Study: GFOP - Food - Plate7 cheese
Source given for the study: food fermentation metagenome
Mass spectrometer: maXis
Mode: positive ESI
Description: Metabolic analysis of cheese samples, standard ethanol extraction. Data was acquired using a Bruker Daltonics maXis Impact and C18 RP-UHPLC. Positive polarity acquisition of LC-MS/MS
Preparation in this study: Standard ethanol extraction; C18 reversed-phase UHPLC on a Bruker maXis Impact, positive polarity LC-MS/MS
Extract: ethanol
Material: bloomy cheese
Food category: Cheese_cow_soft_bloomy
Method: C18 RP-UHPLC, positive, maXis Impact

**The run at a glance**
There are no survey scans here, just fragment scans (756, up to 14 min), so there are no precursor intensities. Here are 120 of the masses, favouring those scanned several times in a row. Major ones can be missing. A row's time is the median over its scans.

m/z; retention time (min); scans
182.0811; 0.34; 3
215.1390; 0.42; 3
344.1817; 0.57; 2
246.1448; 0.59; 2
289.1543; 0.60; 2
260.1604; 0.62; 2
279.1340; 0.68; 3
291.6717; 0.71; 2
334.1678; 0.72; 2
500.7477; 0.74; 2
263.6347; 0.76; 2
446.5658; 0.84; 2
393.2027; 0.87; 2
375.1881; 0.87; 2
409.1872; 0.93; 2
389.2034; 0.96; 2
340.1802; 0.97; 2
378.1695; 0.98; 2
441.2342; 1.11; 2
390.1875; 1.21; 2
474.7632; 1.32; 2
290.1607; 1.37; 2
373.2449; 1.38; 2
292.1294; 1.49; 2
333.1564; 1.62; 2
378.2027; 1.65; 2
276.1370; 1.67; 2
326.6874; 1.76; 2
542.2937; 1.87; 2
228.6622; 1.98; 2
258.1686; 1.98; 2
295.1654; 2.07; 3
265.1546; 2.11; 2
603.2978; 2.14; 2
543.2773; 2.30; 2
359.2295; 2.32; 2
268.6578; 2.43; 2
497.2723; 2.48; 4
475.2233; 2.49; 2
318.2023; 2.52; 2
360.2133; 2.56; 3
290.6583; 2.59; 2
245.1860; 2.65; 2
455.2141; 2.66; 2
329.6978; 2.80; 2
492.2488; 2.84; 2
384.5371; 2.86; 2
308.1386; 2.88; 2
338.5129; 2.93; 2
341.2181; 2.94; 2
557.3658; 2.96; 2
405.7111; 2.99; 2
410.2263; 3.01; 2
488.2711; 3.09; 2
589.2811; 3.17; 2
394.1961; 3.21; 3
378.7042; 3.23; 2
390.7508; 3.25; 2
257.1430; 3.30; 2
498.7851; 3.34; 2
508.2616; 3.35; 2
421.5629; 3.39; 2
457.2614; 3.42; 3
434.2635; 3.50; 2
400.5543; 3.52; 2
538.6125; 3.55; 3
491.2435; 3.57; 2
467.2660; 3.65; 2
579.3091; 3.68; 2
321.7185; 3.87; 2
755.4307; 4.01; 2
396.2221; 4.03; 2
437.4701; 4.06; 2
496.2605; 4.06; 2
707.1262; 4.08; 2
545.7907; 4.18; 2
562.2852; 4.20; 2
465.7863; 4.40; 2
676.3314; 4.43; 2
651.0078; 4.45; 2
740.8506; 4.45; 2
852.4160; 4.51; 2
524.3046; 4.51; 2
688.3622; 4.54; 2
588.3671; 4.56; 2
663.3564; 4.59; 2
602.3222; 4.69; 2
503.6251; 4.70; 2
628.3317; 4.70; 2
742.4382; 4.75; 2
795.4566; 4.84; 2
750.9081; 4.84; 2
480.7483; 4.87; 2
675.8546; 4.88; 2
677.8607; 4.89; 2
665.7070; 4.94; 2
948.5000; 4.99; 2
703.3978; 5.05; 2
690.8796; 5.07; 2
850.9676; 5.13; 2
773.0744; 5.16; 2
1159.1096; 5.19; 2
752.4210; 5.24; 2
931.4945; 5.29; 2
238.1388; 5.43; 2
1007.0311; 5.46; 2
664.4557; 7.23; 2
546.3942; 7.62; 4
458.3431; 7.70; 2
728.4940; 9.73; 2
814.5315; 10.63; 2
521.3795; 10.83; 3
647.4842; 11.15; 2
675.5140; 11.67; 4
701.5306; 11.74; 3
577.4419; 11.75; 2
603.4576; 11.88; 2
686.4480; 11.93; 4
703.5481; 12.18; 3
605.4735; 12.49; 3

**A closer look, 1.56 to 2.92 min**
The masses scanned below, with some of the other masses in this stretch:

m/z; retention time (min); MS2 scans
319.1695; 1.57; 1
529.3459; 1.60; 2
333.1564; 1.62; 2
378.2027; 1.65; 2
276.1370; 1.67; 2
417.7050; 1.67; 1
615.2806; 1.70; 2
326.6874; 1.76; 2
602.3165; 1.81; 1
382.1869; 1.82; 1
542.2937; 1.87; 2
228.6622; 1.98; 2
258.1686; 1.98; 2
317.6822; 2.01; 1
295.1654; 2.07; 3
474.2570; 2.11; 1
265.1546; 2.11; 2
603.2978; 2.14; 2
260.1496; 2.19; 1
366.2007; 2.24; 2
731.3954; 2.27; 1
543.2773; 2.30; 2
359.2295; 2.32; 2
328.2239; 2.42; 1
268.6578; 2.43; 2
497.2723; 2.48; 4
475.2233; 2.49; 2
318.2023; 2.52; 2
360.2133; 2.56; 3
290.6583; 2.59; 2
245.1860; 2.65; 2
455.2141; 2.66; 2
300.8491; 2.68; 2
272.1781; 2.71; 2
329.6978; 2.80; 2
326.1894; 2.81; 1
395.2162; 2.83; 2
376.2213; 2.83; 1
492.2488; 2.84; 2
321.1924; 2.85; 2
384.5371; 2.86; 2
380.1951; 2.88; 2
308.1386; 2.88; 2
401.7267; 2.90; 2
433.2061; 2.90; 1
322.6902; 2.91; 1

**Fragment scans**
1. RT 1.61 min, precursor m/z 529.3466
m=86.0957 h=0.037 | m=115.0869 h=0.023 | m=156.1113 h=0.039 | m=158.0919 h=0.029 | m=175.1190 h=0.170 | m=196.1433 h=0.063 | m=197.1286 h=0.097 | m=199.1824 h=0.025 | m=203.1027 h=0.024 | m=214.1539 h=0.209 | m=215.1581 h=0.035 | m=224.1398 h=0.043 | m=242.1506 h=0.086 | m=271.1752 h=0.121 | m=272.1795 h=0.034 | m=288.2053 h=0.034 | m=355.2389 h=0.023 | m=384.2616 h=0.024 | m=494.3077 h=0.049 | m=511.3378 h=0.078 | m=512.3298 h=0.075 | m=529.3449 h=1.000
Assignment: Ion C23H45N8O6+, likely [M+H]+ of C23H44N8O6; structure open.
Annotated peaks: 86.0957 = C5H12N+ | 115.0869 = C5H11N2O+ | 158.0919 = C6H12N3O2+ | 175.1190 = C6H15N4O2+ | 196.1433 = C10H18N3O+ | 197.1286 = C10H17N2O2+ | 214.1539 = C10H20N3O2+ | 224.1398 = C11H18N3O2+ | 271.1752 = C12H23N4O3+ | 494.3077 = C23H40N7O5+ (H2O + NH3 lost) | 529.3449 = C23H45N8O6+ (precursor)

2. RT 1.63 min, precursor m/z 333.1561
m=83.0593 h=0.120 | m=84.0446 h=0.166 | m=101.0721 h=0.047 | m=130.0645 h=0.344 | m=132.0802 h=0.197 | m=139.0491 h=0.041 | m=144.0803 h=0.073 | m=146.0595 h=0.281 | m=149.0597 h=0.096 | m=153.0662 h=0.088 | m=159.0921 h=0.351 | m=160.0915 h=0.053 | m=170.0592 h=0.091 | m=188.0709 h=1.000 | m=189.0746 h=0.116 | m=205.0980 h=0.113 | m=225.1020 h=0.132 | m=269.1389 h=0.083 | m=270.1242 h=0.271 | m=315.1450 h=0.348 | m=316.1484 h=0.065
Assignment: Tentatively Glutaminyl-tryptophan, NC(=O)CCC(N)C(=O)NC(Cc1c[nH]c2ccccc12)C(=O)O or a related isomer (C16H20N4O4, [M+H]+). Class: Carboxylic acids and derivatives.
Annotated peaks: 83.0593 = C4H7N2+ | 84.0446 = C4H6NO+ | 130.0645 = C9H8N+ | 132.0802 = C9H10N+ | 139.0491 = C6H7N2O2+ | 144.0803 = C10H10N+ | 146.0595 = C9H8NO+ | 149.0597 = C9H9O2+ | 153.0662 = C7H9N2O2+ | 159.0921 = C10H11N2+ | 170.0592 = C11H8NO+ | 188.0709 = C11H10NO2+ | 225.1020 = C14H13N2O+ | 269.1389 = C15H17N4O+ (CH2O2 + H2O lost) | 270.1242 = C15H16N3O2+ (CH5NO2 lost) | 315.1450 = C16H19N4O3+ (H2O lost)

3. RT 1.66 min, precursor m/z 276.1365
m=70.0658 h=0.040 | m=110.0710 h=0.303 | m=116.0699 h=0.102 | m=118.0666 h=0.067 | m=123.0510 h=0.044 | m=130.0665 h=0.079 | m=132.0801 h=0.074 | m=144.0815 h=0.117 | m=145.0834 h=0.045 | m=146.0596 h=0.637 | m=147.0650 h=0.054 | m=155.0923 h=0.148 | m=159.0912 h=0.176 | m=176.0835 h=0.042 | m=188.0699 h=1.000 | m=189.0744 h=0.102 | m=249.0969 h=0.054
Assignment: Small ions: 132.0801 C9H10N+, 116.0699 C5H10NO2+, 110.0710 C5H8N3+. No formula scored well. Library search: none.

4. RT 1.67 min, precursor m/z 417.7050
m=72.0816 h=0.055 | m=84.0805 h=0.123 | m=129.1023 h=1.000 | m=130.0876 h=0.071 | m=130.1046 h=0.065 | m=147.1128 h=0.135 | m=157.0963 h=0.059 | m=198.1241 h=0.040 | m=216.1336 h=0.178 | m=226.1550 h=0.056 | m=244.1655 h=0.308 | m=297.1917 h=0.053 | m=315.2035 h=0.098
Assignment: Small ions: 147.1128 C6H15N2O2+, 84.0805 C5H10N+. No formula scored well. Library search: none.

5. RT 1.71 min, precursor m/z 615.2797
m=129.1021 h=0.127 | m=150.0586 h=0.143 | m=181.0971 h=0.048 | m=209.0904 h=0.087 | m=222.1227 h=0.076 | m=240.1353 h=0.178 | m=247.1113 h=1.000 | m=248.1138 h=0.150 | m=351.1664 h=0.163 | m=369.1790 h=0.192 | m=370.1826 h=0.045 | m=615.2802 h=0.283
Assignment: Ion C26H43N6O9S+, likely [M+H]+ of C26H42N6O9S; structure open. Class: Polypeptides.
Annotated peaks: 150.0586 = C5H12NO2S+ | 181.0971 = C9H13N2O2+ | 222.1227 = C11H16N3O2+ | 351.1664 = C16H23N4O5+ | 615.2802 = C26H43N6O9S+ (precursor)
Chance of each structure for C26H42N6O9S [M+H]+: 0.23 CSCCC(NC(=O)C1CCCN1C(=O)C(CCC(=O)O)NC(=O)C(CCCCN)NC(=O)C1CCC(=O)N1)C(=O)O (in silico) | 0.77 something else

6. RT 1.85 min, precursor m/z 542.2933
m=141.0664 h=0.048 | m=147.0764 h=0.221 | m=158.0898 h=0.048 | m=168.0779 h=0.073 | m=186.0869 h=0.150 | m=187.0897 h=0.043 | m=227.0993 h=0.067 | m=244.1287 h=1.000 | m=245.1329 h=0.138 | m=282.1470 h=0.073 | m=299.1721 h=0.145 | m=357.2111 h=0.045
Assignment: Ion C23H40N7O8+, likely [M+H]+ of C23H39N7O8; structure open. Class: Polypeptides.
Annotated peaks: 141.0664 = C6H9N2O2+ | 147.0764 = C5H11N2O3+ | 186.0869 = C7H12N3O3+ | 244.1287 = C10H18N3O4+
Chance of each structure for C23H39N7O8 [M+H]+: 0.10 CC(C)CC(NC(=O)CNC(=O)C(N)CCC(N)=O)C(=O)N1CCCC1C(=O)NC(CCC(N)=O)C(=O)O (in silico) | 0.03 CCC(C)C(NC(=O)CNC(=O)C(N)CCC(N)=O)C(=O)N1CCCC1C(=O)NC(CCC(N)=O)C(=O)O (in silico) | 0.87 something else

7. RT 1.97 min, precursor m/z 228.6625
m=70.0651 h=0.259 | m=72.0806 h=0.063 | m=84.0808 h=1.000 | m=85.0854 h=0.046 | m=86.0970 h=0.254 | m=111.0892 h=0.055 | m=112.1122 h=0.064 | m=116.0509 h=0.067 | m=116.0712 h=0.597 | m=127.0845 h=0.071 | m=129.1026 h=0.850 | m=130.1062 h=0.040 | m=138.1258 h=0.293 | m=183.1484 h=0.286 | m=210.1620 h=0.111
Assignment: No formula scored well. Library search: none.

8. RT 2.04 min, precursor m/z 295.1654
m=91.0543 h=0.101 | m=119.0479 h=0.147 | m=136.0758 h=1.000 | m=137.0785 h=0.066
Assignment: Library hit: H-Tyr-Leu-OH; C15H22N2O4; [M+H]+; CC(C)CC(NC(=O)C(N)Cc1ccc(O)cc1)C(=O)O. Ambiguous: H-Tyr-Ile-OH (CCC(C)C(NC(=O)C(N)Cc1ccc(O)cc1)C(=O)O) fits too.
Annotated peaks: 91.0543 = C7H7+ | 136.0758 = C8H10NO+

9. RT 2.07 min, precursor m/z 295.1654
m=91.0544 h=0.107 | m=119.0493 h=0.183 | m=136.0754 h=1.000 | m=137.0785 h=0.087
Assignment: Neutral formula C15H22N2O4 ([M+H]+); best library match H-Tyr-Leu-OH, SMILES CC(C)CC(NC(=O)C(N)Cc1ccc(O)cc1)C(=O)O. Alternative with the same formula: H-Tyr-Ile-OH (CCC(C)C(NC(=O)C(N)Cc1ccc(O)cc1)C(=O)O).
Annotated peaks: 91.0544 = C7H7+ | 119.0493 = C8H7O+ | 136.0754 = C8H10NO+

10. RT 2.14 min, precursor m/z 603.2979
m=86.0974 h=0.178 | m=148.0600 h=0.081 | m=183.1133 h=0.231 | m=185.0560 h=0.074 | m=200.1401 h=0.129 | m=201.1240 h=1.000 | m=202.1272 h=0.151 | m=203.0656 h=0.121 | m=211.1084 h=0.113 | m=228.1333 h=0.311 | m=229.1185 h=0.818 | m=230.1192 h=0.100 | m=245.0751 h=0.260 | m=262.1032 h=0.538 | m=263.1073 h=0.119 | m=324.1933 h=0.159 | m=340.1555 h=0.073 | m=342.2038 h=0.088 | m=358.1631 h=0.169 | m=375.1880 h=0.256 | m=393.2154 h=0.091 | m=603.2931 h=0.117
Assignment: Ion C25H43N6O11+, likely [M+H]+ of C25H42N6O11; structure open.
Annotated peaks: 148.0600 = C5H10NO4+ | 183.1133 = C9H15N2O2+ | 201.1240 = C9H17N2O3+ | 203.0656 = C7H11N2O5+ | 211.1084 = C10H15N2O3+ | 228.1333 = C10H18N3O3+ | 245.0751 = C7H11N5O5+• | 262.1032 = C9H16N3O6+ | 358.1631 = C17H26O8+• | 603.2931 = C25H43N6O11+ (precursor)

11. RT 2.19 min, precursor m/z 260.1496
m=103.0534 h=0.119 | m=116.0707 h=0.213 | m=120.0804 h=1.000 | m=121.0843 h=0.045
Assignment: Best ion formula, uncertain: C12H22NO5+. Class: Carboxylic acids and derivatives.
Annotated peaks: 103.0534 = C8H7+ | 116.0707 = C5H10NO2+ | 120.0804 = C8H10N+

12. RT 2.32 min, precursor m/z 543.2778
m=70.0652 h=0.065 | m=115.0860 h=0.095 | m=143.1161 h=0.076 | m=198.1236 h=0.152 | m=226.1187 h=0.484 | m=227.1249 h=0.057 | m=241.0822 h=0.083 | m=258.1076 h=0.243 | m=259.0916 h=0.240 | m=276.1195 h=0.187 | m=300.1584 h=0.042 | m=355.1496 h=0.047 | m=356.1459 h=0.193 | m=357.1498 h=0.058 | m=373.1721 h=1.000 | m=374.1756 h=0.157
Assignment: Ion C23H39N6O9+, likely [M+H]+ of C23H38N6O9; structure open.
Annotated peaks: 70.0652 = C4H8N+ | 115.0860 = C5H11N2O+ | 198.1236 = C9H16N3O2+ | 226.1187 = C10H16N3O3+ | 258.1076 = C10H16N3O5+ | 259.0916 = C10H15N2O6+ | 276.1195 = C10H18N3O6+ | 300.1584 = C18H22NO3+ | 355.1496 = C16H23N2O7+ | 373.1721 = C15H25N4O7+
Chance of each structure for C23H38N6O9 [M+H]+: 0.12 CCC(C)C(NC(=O)CN)C(=O)N1CCCC1C(=O)NC(CCC(N)=O)C(=O)NC(CCC(=O)O)C(=O)O (in silico) | 0.09 CC(C)CC(NC(=O)CN)C(=O)N1CCCC1C(=O)NC(CCC(N)=O)C(=O)NC(CCC(=O)O)C(=O)O (in silico) | 0.79 something else

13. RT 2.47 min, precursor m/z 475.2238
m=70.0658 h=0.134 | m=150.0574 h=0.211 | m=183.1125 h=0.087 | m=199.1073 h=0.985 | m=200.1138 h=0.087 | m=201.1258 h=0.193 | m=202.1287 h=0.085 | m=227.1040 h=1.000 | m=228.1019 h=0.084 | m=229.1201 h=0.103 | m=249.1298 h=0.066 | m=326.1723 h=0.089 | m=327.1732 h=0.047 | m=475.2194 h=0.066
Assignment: Ion C20H35N4O7S+, likely [M+H]+ of C20H34N4O7S; structure open. Class: Polypeptides.
Annotated peaks: 70.0658 = C4H8N+ | 150.0574 = C5H12NO2S+ | 183.1125 = C9H15N2O2+ | 199.1073 = C9H15N2O3+ | 201.1258 = C12H15N3+• | 227.1040 = C13H13N3O+• | 229.1201 = C13H15N3O+• | 249.1298 = C15H21OS+ | 327.1732 = C16H27N2O3S+ | 475.2194 = C20H35N4O7S+ (precursor)
Chance of each structure for C20H34N4O7S [M+H]+: 0.23 CSCCC(NC(=O)C(NC(=O)C(CCC(=O)O)NC(=O)C1CCCN1)C(C)C)C(=O)O (in silico) | 0.77 something else

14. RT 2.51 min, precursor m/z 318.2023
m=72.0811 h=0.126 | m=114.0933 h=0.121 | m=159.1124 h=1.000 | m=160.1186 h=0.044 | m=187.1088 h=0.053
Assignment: Ion C14H28N3O5+, likely [M+H]+ of C14H27N3O5; structure open. Class: Carboxylic acids and derivatives.
Annotated peaks: 72.0811 = C4H10N+ | 159.1124 = C7H15N2O2+
Chance of each structure for C14H27N3O5 [M+H]+: 0.15 Ser-Val-Leu, CC(C)CC(NC(=O)C(NC(=O)C(N)CO)C(C)C)C(=O)O | 0.12 Ser-Val-Ile, CCC(C)C(NC(=O)C(NC(=O)C(N)CO)C(C)C)C(=O)O | 0.73 something else

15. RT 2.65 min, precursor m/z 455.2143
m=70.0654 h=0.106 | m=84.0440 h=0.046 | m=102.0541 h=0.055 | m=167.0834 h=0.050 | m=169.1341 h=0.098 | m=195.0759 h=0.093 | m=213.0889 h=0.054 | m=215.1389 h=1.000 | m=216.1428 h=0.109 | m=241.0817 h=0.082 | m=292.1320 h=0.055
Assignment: Ion C20H31N4O8+, likely [M+H]+ of C20H30N4O8; structure open. Class: Polypeptides.
Annotated peaks: 70.0654 = C4H8N+ | 84.0440 = C4H6NO+ | 102.0541 = C4H8NO2+ | 169.1341 = C9H17N2O+ | 195.0759 = C9H11N2O3+ | 215.1389 = C10H19N2O3+ | 241.0817 = C10H13N2O5+ | 292.1320 = C19H18NO2+
Chance of each structure for C20H30N4O8 [M+H]+: 0.22 CC(C)C(NC(=O)C1CCCN1C(=O)C(CCC(=O)O)NC(=O)C1CCC(=O)N1)C(=O)O (in silico) | 0.78 something else

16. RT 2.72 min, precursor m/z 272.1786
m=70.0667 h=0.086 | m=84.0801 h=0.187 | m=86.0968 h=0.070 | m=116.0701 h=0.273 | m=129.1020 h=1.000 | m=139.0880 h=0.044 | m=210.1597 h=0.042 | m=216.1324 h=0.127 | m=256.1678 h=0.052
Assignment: Small ions: 86.0968 C5H12N+, 84.0801 C5H10N+. No formula scored well. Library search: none.

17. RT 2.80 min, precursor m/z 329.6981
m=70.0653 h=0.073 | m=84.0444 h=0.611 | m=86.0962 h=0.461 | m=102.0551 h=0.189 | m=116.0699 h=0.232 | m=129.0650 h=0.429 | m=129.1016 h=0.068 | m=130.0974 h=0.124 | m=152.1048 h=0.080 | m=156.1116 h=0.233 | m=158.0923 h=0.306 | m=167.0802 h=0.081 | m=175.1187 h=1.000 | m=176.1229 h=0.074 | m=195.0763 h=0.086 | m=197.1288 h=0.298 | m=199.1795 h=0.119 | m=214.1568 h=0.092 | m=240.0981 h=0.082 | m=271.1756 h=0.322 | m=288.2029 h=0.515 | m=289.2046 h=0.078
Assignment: Small ions: 129.0650 C5H9N2O2+, 116.0699 C5H10NO2+, 102.0551 C4H8NO2+, 86.0962 C5H12N+, 84.0444 C4H6NO+, 70.0653 C4H8N+. No formula scored well. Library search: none.

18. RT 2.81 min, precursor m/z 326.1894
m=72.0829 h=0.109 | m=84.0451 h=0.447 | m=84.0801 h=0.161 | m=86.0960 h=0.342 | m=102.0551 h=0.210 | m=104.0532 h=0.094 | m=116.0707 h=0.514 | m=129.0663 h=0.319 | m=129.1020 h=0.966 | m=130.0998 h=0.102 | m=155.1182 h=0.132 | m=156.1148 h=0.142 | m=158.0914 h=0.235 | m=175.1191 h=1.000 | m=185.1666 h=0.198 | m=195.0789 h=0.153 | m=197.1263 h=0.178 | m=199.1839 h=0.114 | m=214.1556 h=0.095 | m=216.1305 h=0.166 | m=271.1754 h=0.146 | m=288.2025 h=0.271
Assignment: Small ions: 155.1182 C8H15N2O+, 116.0707 C5H10NO2+, 102.0551 C4H8NO2+, 86.0960 C5H12N+, 84.0801 C5H10N+. No formula scored well. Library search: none.

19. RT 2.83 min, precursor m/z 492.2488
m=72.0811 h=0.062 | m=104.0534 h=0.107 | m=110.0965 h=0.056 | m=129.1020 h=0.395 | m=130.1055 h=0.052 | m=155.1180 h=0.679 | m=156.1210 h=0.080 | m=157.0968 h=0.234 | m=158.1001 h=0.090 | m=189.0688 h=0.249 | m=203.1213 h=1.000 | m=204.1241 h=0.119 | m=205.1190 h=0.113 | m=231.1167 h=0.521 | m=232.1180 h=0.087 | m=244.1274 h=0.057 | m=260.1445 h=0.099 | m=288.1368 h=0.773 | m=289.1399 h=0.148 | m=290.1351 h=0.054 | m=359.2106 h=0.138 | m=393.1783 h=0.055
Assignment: Ion C20H38N5O7S+, likely [M+H]+ of C20H37N5O7S; structure open. Class: Polypeptides.
Annotated peaks: 72.0811 = C4H10N+ | 104.0534 = C4H10NS+ | 110.0965 = C7H12N+ | 155.1180 = C8H15N2O+ | 157.0968 = C7H13N2O2+ | 203.1213 = C9H19N2OS+ | 288.1368 = C12H22N3O3S+ | 290.1351 = C11H20N3O6+ | 359.2106 = C16H31N4O3S+ | 393.1783 = C15H29N4O6S+ (C5H9NO lost)
Chance of each structure for C20H37N5O7S [M+H]+: 0.15 CSCCC(NC(=O)C(N)C(C)C)C(=O)NCC(=O)NC(C(=O)NC(CO)C(=O)O)C(C)C (in silico) | 0.85 something else

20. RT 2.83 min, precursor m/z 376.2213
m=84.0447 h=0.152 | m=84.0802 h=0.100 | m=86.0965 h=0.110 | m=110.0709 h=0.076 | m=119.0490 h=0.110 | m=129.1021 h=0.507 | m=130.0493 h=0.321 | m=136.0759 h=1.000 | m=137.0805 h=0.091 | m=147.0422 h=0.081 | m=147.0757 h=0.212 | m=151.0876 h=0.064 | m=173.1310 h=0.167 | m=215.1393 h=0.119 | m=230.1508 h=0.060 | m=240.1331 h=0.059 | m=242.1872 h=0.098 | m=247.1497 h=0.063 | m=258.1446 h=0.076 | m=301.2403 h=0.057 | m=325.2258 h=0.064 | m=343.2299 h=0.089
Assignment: Small ions: 147.0757 C5H11N2O3+, 136.0759 C8H10NO+, 130.0493 C5H8NO3+, 110.0709 C5H8N3+, 86.0965 C5H12N+, 84.0802 C5H10N+, 84.0447 C4H6NO+. No formula scored well. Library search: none.

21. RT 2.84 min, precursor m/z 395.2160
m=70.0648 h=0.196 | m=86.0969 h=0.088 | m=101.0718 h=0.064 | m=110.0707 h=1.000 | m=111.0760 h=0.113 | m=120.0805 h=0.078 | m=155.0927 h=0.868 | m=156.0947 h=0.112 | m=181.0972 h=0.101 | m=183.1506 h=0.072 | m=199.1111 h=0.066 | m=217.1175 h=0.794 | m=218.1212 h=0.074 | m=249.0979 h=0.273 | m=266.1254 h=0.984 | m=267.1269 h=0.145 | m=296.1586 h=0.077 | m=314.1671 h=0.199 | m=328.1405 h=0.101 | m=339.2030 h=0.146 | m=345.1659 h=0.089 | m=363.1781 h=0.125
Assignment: Small ions: 155.0927 C6H11N4O+, 120.0805 C8H10N+, 110.0707 C5H8N3+, 86.0969 C5H12N+, 70.0648 C4H8N+. Formula candidates: C19H28N6NaO2+ 0.38. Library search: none.

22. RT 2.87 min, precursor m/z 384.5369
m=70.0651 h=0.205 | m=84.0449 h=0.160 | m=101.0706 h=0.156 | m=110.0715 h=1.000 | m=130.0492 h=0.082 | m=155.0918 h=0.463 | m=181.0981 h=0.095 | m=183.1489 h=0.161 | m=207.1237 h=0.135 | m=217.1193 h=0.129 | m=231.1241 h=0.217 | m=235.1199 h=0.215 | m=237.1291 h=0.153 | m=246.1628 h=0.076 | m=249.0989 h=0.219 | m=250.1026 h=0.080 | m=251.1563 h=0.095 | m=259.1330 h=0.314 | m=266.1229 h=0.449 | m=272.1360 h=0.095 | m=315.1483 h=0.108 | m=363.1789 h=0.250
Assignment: Small ions: 155.0918 C6H11N4O+, 130.0492 C5H8NO3+, 101.0706 C4H9N2O+, 84.0449 C4H6NO+, 70.0651 C4H8N+. No formula scored well. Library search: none.

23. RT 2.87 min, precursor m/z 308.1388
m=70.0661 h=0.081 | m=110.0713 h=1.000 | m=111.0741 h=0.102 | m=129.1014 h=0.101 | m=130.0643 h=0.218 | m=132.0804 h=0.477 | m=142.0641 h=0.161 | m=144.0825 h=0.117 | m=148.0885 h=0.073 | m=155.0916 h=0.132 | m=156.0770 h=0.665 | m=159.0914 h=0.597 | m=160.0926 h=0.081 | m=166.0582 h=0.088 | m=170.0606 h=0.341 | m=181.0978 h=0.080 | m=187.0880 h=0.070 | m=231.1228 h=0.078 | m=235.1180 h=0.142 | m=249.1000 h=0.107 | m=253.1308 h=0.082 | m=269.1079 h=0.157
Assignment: Small ions: 159.0914 C10H11N2+, 132.0804 C9H10N+, 130.0643 C9H8N+, 110.0713 C5H8N3+. Formula candidates: C18H18N3O2+ 0.24. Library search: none.

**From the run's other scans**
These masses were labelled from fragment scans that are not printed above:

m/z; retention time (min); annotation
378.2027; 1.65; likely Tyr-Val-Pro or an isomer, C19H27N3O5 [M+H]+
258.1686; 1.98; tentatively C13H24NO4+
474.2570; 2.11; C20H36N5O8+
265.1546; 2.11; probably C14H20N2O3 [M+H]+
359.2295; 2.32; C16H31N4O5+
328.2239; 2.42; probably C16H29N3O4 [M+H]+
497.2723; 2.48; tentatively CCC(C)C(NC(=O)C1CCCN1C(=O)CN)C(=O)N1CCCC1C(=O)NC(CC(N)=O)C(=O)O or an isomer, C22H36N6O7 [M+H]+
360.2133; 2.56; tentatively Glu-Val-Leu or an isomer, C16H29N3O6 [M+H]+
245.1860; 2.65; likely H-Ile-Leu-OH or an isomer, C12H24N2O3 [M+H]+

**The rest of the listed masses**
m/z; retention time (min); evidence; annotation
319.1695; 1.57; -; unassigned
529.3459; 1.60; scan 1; probably C23H44N8O6 [M+H]+
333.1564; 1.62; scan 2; tentatively Glutaminyl-tryptophan or an isomer, C16H20N4O4 [M+H]+
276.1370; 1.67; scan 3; unassigned
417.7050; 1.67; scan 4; unassigned
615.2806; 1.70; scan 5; probably C26H42N6O9S [M+H]+
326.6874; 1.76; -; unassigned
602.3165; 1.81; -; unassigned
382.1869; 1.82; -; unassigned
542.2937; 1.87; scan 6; probably C23H39N7O8 [M+H]+
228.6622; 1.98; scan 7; unassigned
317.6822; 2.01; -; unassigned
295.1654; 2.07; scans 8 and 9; putatively H-Tyr-Leu-OH or an isomer, C15H22N2O4 [M+H]+
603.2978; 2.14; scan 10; probably C25H42N6O11 [M+H]+
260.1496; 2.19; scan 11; tentatively C12H22NO5+
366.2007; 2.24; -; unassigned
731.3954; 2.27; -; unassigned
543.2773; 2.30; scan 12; probably C23H38N6O9 [M+H]+
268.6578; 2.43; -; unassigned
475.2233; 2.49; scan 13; probably C20H34N4O7S [M+H]+
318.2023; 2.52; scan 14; probably C14H27N3O5 [M+H]+
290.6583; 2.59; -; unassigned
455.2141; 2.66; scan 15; probably C20H30N4O8 [M+H]+
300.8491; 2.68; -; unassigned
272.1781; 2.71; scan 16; unassigned
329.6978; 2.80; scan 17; unassigned
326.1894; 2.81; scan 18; unassigned
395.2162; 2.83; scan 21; unassigned
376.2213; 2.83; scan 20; unassigned
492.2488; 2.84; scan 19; probably C20H37N5O7S [M+H]+
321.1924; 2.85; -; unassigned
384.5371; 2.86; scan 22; unassigned
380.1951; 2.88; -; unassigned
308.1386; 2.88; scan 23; unassigned
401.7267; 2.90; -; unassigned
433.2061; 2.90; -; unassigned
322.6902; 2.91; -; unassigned